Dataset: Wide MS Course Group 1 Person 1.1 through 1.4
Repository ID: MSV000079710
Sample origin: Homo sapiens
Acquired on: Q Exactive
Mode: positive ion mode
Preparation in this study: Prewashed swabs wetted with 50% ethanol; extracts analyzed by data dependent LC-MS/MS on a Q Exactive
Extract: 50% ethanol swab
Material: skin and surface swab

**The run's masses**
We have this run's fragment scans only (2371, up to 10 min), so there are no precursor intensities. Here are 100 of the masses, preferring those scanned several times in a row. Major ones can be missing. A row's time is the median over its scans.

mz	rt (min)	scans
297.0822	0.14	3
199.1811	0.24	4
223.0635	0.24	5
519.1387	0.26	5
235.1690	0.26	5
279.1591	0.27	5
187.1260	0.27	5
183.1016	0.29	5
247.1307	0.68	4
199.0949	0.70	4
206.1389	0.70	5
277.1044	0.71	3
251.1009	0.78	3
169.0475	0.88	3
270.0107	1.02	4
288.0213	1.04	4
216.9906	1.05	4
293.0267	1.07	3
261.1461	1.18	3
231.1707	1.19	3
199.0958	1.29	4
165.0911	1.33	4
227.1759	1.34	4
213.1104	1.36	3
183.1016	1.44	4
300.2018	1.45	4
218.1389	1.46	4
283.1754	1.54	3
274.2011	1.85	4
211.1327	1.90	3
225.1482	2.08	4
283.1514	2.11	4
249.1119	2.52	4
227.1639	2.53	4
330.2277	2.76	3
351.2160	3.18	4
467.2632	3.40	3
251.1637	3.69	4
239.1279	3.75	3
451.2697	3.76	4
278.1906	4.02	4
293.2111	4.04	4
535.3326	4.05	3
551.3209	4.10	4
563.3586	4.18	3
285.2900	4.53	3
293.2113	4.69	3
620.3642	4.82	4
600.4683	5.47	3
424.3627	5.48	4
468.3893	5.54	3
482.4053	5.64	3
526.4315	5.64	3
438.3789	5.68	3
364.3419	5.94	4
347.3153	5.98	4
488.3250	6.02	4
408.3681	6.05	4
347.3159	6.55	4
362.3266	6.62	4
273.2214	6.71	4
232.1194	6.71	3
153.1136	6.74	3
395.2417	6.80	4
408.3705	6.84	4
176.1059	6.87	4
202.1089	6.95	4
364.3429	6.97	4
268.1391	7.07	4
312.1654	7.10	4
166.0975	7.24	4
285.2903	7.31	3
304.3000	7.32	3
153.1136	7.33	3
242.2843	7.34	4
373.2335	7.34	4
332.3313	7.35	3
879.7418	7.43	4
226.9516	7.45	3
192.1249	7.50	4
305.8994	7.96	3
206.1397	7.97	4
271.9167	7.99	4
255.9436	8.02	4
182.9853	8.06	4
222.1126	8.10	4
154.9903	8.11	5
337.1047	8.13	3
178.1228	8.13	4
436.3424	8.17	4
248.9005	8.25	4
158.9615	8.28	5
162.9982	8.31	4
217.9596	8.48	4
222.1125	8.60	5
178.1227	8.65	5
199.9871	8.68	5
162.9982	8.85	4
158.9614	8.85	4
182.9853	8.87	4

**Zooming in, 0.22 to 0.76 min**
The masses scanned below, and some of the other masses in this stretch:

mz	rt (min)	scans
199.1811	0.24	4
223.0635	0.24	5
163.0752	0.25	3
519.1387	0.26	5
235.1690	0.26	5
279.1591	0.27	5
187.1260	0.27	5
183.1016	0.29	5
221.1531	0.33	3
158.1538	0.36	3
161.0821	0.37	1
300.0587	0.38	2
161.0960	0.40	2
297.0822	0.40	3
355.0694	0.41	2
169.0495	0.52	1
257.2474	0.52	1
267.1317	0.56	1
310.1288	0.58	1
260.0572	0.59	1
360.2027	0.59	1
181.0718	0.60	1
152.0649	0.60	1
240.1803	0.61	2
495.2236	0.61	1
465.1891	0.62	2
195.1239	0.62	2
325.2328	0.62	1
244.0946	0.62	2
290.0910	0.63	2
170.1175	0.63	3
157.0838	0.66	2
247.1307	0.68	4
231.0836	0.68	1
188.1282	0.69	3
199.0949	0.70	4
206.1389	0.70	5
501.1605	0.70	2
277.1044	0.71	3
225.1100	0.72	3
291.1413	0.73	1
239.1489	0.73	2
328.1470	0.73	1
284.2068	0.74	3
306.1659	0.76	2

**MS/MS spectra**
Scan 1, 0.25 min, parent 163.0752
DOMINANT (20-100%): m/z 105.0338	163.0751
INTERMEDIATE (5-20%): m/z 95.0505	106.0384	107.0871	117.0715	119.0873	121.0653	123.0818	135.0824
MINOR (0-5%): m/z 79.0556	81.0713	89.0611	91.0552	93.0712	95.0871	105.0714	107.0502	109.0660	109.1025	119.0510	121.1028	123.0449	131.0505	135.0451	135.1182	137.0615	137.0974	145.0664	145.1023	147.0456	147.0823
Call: C10H11O2+; most likely C10H10O2 as [M+H]+. No structure assigned.
Ranked candidates for C10H10O2 [M+H]+:
47% Allyl benzoate, C=CCOC(=O)c1ccccc1
13% Benzoylacetone, CC(=O)CC(=O)c1ccccc1
9% cyclopropyl benzoate, O=C(OC1CC1)c1ccccc1
31% other
Fragment ions:
m/z 105.0338 C7H5O+ loss of C3H6O
m/z 121.0653 C8H9O+ loss of C2H2O
m/z 163.0751 C10H11O2+ (precursor)

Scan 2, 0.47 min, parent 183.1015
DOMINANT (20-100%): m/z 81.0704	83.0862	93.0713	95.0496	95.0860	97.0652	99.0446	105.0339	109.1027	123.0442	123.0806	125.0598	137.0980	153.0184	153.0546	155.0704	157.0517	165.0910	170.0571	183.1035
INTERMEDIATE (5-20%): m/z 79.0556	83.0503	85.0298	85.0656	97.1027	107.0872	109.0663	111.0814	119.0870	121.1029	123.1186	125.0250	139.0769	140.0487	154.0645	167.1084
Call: C10H15O3+; most likely C10H14O3 as [M+H]+. No structure assigned.
Fragment ions:
m/z 81.0704 C6H9+
m/z 83.0862 C6H11+
m/z 85.0656 C5H9O+ loss of C5H6O2
m/z 95.0496 C6H7O+ loss of C4H8O2
m/z 95.0860 C7H11+ loss of C3H4O3
m/z 97.0652 C6H9O+ loss of C4H6O2
m/z 99.0446 C5H7O2+ loss of C5H8O
m/z 105.0339 C7H5O+
m/z 111.0814 C7H11O+ loss of C3H4O2
m/z 123.0442 C7H7O2+ loss of C3H8O
m/z 123.0806 C8H11O+ loss of C2H4O2
m/z 125.0598 C7H9O2+ loss of C3H6O
m/z 153.0546 C8H9O3+ loss of C2H6
m/z 155.0704 C8H11O3+ loss of C2H4
m/z 165.0910 C10H13O2+ loss of H2O
m/z 183.1035 C10H15O3+ (precursor)

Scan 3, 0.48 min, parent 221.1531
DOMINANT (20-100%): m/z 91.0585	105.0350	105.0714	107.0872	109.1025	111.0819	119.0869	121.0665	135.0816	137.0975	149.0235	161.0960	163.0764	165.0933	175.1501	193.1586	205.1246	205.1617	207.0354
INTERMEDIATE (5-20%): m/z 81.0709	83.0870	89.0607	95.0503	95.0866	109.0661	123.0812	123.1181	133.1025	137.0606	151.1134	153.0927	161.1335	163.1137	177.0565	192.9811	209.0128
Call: The ion at 111.0819 would be the monomer if this is a proton-bound dimer. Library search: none. Formula: undetermined. Mass differences fit CO to 193.1586.

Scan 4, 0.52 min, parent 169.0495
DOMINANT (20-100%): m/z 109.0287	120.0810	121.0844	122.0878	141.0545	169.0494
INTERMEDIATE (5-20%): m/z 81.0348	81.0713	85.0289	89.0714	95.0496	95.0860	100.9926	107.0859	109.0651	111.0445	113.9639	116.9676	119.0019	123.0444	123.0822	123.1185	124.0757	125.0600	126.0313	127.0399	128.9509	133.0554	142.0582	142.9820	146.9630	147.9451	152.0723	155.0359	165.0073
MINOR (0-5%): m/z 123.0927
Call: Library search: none. Formula: undetermined. Mass differences fit CO to 141.0545, CO2 to 125.0600, C2H4O2 to 109.0287, C2H2O3 to 95.0496. Low-mass fragments fit 141.0545 C7H9O3+, 125.0600 C7H9O2+, 123.0444 C7H7O2+, 111.0445 C6H7O2+, 109.0651 C7H9O+, 109.0287 C6H5O2+, 95.0496 C6H7O+, 89.0714 C3H9N2O+, 85.0289 C4H5O2+.

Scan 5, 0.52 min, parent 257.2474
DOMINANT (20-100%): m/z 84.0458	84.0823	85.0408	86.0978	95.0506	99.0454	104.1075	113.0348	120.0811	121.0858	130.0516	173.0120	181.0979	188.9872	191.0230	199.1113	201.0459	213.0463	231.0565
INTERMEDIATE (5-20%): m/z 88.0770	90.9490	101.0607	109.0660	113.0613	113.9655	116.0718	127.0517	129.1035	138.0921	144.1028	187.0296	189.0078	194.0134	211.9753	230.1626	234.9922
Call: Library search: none. Formula: undetermined.

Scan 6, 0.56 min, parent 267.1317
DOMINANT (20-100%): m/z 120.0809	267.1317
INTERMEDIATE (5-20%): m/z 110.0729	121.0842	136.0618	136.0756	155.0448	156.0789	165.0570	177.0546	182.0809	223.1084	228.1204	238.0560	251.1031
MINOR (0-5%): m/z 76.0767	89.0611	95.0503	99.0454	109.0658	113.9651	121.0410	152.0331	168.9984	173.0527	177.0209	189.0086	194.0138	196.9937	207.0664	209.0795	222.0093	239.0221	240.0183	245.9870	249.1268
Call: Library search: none. Formula: undetermined. Low-mass fragments fit 155.0448 C6H7N2O3+, 136.0618 C5H6N5+.

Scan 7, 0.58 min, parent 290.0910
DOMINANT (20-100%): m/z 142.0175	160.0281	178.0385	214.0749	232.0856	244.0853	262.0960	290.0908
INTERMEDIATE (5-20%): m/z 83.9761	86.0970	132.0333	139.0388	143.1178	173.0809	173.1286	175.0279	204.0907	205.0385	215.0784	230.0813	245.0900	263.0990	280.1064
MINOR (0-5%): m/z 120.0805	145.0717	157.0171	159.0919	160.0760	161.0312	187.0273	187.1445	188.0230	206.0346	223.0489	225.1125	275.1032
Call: Reads as metal adduct ion.

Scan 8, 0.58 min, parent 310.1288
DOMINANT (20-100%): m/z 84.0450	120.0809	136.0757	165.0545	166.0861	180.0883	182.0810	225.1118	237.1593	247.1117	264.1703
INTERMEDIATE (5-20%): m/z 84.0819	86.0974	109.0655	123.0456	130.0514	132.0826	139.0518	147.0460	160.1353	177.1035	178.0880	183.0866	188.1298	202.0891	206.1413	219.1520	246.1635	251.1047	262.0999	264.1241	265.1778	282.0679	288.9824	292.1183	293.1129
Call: C15H20NO6+; most likely C15H19NO6 as [M+H]+. No structure assigned.
Ranked candidates for C15H19NO6 [M+H]+:
6% O=C(O)CCCCC(=O)NC(Cc1ccc(O)cc1)C(=O)O (in silico)
4% CC(CC(=O)O)CC(=O)NC(Cc1ccc(O)cc1)C(=O)O (in silico)
90% other
Fragment ions:
m/z 84.0450 C4H6NO+
m/z 86.0974 C5H12N+
m/z 109.0655 C7H9O+
m/z 120.0809 C8H10N+
m/z 136.0757 C8H10NO+
m/z 165.0545 C9H9O3+
m/z 166.0861 C9H12NO2+
m/z 182.0810 C9H12NO3+
m/z 225.1118 C12H17O4+ loss of C3H3NO2
m/z 264.1241 C14H18NO4+ loss of CH2O2
m/z 292.1183 C15H18NO5+ loss of H2O

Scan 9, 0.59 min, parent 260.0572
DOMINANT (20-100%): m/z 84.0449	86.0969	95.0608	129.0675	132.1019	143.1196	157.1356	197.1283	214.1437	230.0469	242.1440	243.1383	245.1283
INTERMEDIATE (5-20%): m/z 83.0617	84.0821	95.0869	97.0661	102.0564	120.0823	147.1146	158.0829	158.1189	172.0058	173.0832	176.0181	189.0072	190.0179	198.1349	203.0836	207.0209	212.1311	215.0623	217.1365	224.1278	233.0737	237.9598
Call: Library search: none. Formula: undetermined. Mass differences fit CH2O to 230.0469. Low-mass fragments fit 95.0608 C5H7N2+.

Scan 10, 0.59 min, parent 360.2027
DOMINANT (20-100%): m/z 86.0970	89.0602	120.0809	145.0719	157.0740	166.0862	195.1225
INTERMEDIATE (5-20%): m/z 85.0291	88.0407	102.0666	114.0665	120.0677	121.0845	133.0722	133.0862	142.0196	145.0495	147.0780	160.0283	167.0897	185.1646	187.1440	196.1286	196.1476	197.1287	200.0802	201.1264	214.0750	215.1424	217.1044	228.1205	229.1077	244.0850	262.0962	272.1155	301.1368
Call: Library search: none. Tentative formulas, best first: C17H30NO7+ 0.19. Low-mass fragments fit 145.0495 C6H9O4+, 133.0862 C6H13O3+, 120.0809 C8H10N+, 114.0665 C4H8N3O+, 89.0602 C4H9O2+, 86.0970 C5H12N+, 85.0291 C4H5O2+. Commonly read as 133.0862 (polyethylene glycol unit), 120.0809 (phenylalanine immonium), 89.0602 (polyethylene glycol unit), though other structures fit.

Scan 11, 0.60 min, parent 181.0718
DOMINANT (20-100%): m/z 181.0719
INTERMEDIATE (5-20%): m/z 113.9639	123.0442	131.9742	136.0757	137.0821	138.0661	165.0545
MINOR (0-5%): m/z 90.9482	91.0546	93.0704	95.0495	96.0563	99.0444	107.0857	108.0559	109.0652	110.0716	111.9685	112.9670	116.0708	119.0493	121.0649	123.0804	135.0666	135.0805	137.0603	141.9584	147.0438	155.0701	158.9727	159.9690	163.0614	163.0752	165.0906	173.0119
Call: Tentative composition C7H9N4O2+.

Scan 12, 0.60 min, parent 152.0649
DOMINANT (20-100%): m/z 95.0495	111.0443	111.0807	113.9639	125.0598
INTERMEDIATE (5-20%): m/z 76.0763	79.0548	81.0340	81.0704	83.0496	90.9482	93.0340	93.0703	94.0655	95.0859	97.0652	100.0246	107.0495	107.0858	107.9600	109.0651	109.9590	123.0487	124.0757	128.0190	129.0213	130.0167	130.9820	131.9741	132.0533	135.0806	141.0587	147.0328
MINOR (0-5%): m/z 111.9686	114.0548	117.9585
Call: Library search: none. Formula: undetermined. Low-mass fragments fit 107.0858 C8H11+, 93.0703 C7H9+, 81.0704 C6H9+, 79.0548 C6H7+.

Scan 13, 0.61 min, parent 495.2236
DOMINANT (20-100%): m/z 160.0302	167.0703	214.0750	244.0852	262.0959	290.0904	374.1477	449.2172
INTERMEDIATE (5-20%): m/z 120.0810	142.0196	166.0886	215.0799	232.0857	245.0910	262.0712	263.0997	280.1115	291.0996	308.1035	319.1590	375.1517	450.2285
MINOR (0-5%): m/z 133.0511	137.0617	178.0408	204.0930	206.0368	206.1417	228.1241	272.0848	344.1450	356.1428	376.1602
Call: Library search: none. Formula: undetermined. Mass differences fit CH2O2 to 449.2172. Low-mass fragments fit 120.0810 C8H10N+. Commonly read as 120.0810 (phenylalanine immonium), though other structures fit.

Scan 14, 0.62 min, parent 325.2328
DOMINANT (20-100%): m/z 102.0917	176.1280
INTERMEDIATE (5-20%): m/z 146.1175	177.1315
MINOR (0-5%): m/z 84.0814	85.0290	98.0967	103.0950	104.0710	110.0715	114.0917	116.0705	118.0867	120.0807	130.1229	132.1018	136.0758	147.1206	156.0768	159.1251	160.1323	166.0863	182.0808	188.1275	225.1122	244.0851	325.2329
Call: The ion is C14H33N2O6+. This ion alone may not settle the call.
Fragment ions:
m/z 84.0814 C5H10N+
m/z 102.0917 C5H12NO+
m/z 146.1175 C7H16NO2+
m/z 176.1280 C8H18NO3+
m/z 325.2329 C14H33N2O6+ (precursor)

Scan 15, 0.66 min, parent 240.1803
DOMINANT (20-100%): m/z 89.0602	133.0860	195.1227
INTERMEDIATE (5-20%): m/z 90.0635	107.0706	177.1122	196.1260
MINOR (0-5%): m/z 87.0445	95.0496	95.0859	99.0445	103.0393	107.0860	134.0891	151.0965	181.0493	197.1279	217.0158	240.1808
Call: [M+NH4]+ of C10H22O5, probably 3,6,9,12-Tetraoxatetradecan-1-ol, CCOCCOCCOCCOCCO. Likely class: Organooxygen compounds.
Ranked candidates for C10H22O5 [M+NH4]+:
73% 3,6,9,12-Tetraoxatetradecan-1-ol, CCOCCOCCOCCOCCO
27% other
Fragment ions:
m/z 89.0602 C4H9O2+
m/z 107.0706 C4H11O3+ (piece *OCCOCCO)
m/z 151.0965 C6H15O4+ (piece *OCCOCCOCCO)
m/z 177.1122 C8H17O4+
m/z 195.1227 C8H19O5+ loss of C2H7N
m/z 240.1808 C10H26NO5+ (precursor)

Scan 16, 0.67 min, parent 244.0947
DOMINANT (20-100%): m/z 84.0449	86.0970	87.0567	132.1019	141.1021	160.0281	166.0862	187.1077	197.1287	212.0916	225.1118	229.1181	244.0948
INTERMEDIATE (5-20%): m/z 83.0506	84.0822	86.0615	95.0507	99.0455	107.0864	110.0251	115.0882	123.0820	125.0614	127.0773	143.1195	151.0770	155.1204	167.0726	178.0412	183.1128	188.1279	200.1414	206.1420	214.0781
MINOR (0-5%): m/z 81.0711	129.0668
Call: Tentative composition C9H19KNO4+. This ion alone may not settle the call.

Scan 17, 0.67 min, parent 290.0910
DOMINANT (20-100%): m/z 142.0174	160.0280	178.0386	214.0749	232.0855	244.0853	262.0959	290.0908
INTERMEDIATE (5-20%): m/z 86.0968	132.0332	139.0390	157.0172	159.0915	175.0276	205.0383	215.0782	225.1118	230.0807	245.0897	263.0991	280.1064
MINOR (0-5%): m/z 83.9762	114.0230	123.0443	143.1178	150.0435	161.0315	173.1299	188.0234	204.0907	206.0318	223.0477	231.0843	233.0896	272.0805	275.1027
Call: Reads as metal adduct ion.

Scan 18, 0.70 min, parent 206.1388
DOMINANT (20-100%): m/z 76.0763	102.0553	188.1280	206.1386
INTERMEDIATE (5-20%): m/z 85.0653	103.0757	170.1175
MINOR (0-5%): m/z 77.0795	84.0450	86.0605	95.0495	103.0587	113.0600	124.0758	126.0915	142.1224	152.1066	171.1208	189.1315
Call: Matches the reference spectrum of Dexpanthenol. Formula C9H19NO4, ion [M+H]+, structure C(O)(C(=O)NCCCO)C(C)(C)CO.
Fragment ions:
m/z 76.0763 C3H10NO+
m/z 84.0450 C4H6NO+
m/z 85.0653 C5H9O+
m/z 86.0605 C4H8NO+
m/z 95.0495 C6H7O+
m/z 102.0553 C4H8NO2+ (piece *C(=O)NCCCO)
m/z 103.0757 C5H11O2+ (piece *C(O)C(C)(C)CO)
m/z 113.0600 C6H9O2+
m/z 124.0758 C7H10NO+
m/z 142.1224 C8H16NO+ loss of CH2O2 + H2O
m/z 152.1066 C9H14NO+ loss of 3 H2O
m/z 170.1175 C9H16NO2+ loss of 2 H2O
m/z 188.1280 C9H18NO3+ loss of H2O
m/z 206.1386 C9H20NO4+ (precursor)

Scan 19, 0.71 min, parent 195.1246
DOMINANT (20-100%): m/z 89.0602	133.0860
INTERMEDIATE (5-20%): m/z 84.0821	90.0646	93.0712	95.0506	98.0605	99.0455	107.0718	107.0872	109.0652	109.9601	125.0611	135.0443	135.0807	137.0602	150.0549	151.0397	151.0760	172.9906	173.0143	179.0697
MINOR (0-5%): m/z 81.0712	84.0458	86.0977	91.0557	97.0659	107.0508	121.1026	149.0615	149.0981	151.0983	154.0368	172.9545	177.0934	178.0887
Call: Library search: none. Formula: undetermined. Low-mass fragments fit 151.0760 C9H11O2+, 137.0602 C8H9O2+, 135.0807 C9H11O+, 133.0860 C6H13O3+, 98.0605 C5H8NO+, 89.0602 C4H9O2+. Commonly read as 133.0860 (polyethylene glycol unit), 89.0602 (polyethylene glycol unit), though other structures fit.

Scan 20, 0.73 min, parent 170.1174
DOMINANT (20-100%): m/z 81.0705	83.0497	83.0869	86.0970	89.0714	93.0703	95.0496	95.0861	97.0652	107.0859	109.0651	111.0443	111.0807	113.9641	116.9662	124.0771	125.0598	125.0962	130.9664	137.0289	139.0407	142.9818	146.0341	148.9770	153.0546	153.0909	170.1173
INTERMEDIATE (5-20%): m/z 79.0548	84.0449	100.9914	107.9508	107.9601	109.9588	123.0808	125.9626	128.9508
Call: The ion is C9H16NO2+. May be an in-source fragment.

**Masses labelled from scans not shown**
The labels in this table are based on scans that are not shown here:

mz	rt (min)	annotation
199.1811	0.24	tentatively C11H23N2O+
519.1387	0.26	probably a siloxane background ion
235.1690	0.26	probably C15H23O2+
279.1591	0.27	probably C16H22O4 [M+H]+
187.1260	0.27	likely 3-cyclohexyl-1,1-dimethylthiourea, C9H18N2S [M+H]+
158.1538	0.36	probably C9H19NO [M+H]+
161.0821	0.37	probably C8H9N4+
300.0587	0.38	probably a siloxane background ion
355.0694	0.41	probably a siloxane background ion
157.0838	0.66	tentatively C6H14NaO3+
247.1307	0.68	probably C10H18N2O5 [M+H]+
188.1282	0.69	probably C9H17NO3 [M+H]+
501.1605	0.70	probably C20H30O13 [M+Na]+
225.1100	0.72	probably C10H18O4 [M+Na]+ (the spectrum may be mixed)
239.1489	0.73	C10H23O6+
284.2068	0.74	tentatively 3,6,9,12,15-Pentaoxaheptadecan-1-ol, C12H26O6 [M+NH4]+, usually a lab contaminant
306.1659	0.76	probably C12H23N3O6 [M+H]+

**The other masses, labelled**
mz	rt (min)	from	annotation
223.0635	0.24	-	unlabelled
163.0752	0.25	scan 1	probably C10H10O2 [M+H]+
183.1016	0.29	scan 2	probably C10H14O3 [M+H]+
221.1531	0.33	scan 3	unlabelled
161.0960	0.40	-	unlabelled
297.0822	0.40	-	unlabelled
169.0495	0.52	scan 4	unlabelled
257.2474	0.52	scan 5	unlabelled
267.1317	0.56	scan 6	unlabelled
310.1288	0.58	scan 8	probably C15H19NO6 [M+H]+
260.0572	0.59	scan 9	unlabelled
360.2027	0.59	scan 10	unlabelled
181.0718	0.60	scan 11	tentatively C7H9N4O2+
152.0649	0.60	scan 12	unlabelled
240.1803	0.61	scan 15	likely 3,6,9,12-Tetraoxatetradecan-1-ol, C10H22O5 [M+NH4]+, usually a lab contaminant
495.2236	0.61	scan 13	unlabelled
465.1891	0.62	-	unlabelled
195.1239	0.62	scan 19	unlabelled
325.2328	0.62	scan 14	probably C14H33N2O6+
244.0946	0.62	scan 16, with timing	probably [M+K]+ of the molecule that gives 206.1389 (putatively Dexpanthenol)
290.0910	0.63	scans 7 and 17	probably a metal adduct ion
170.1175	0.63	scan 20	probably C9H16NO2+
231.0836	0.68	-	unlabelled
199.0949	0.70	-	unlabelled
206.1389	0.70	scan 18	putatively Dexpanthenol, C9H19NO4 [M+H]+
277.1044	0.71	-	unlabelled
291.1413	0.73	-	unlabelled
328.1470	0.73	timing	probably [M+Na]+ of the molecule that gives 306.1659 (C12H23N3O6)

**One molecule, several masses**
- At 0.70 min, 2 masses probably come from one molecule, putatively Dexpanthenol (C9H19NO4): 206.1389 [M+H]+ and 244.0946 [M+K]+.
- At 0.76 min, 2 masses probably come from one molecule, C12H23N3O6: 306.1659 [M+H]+ and 328.1470 [M+Na]+.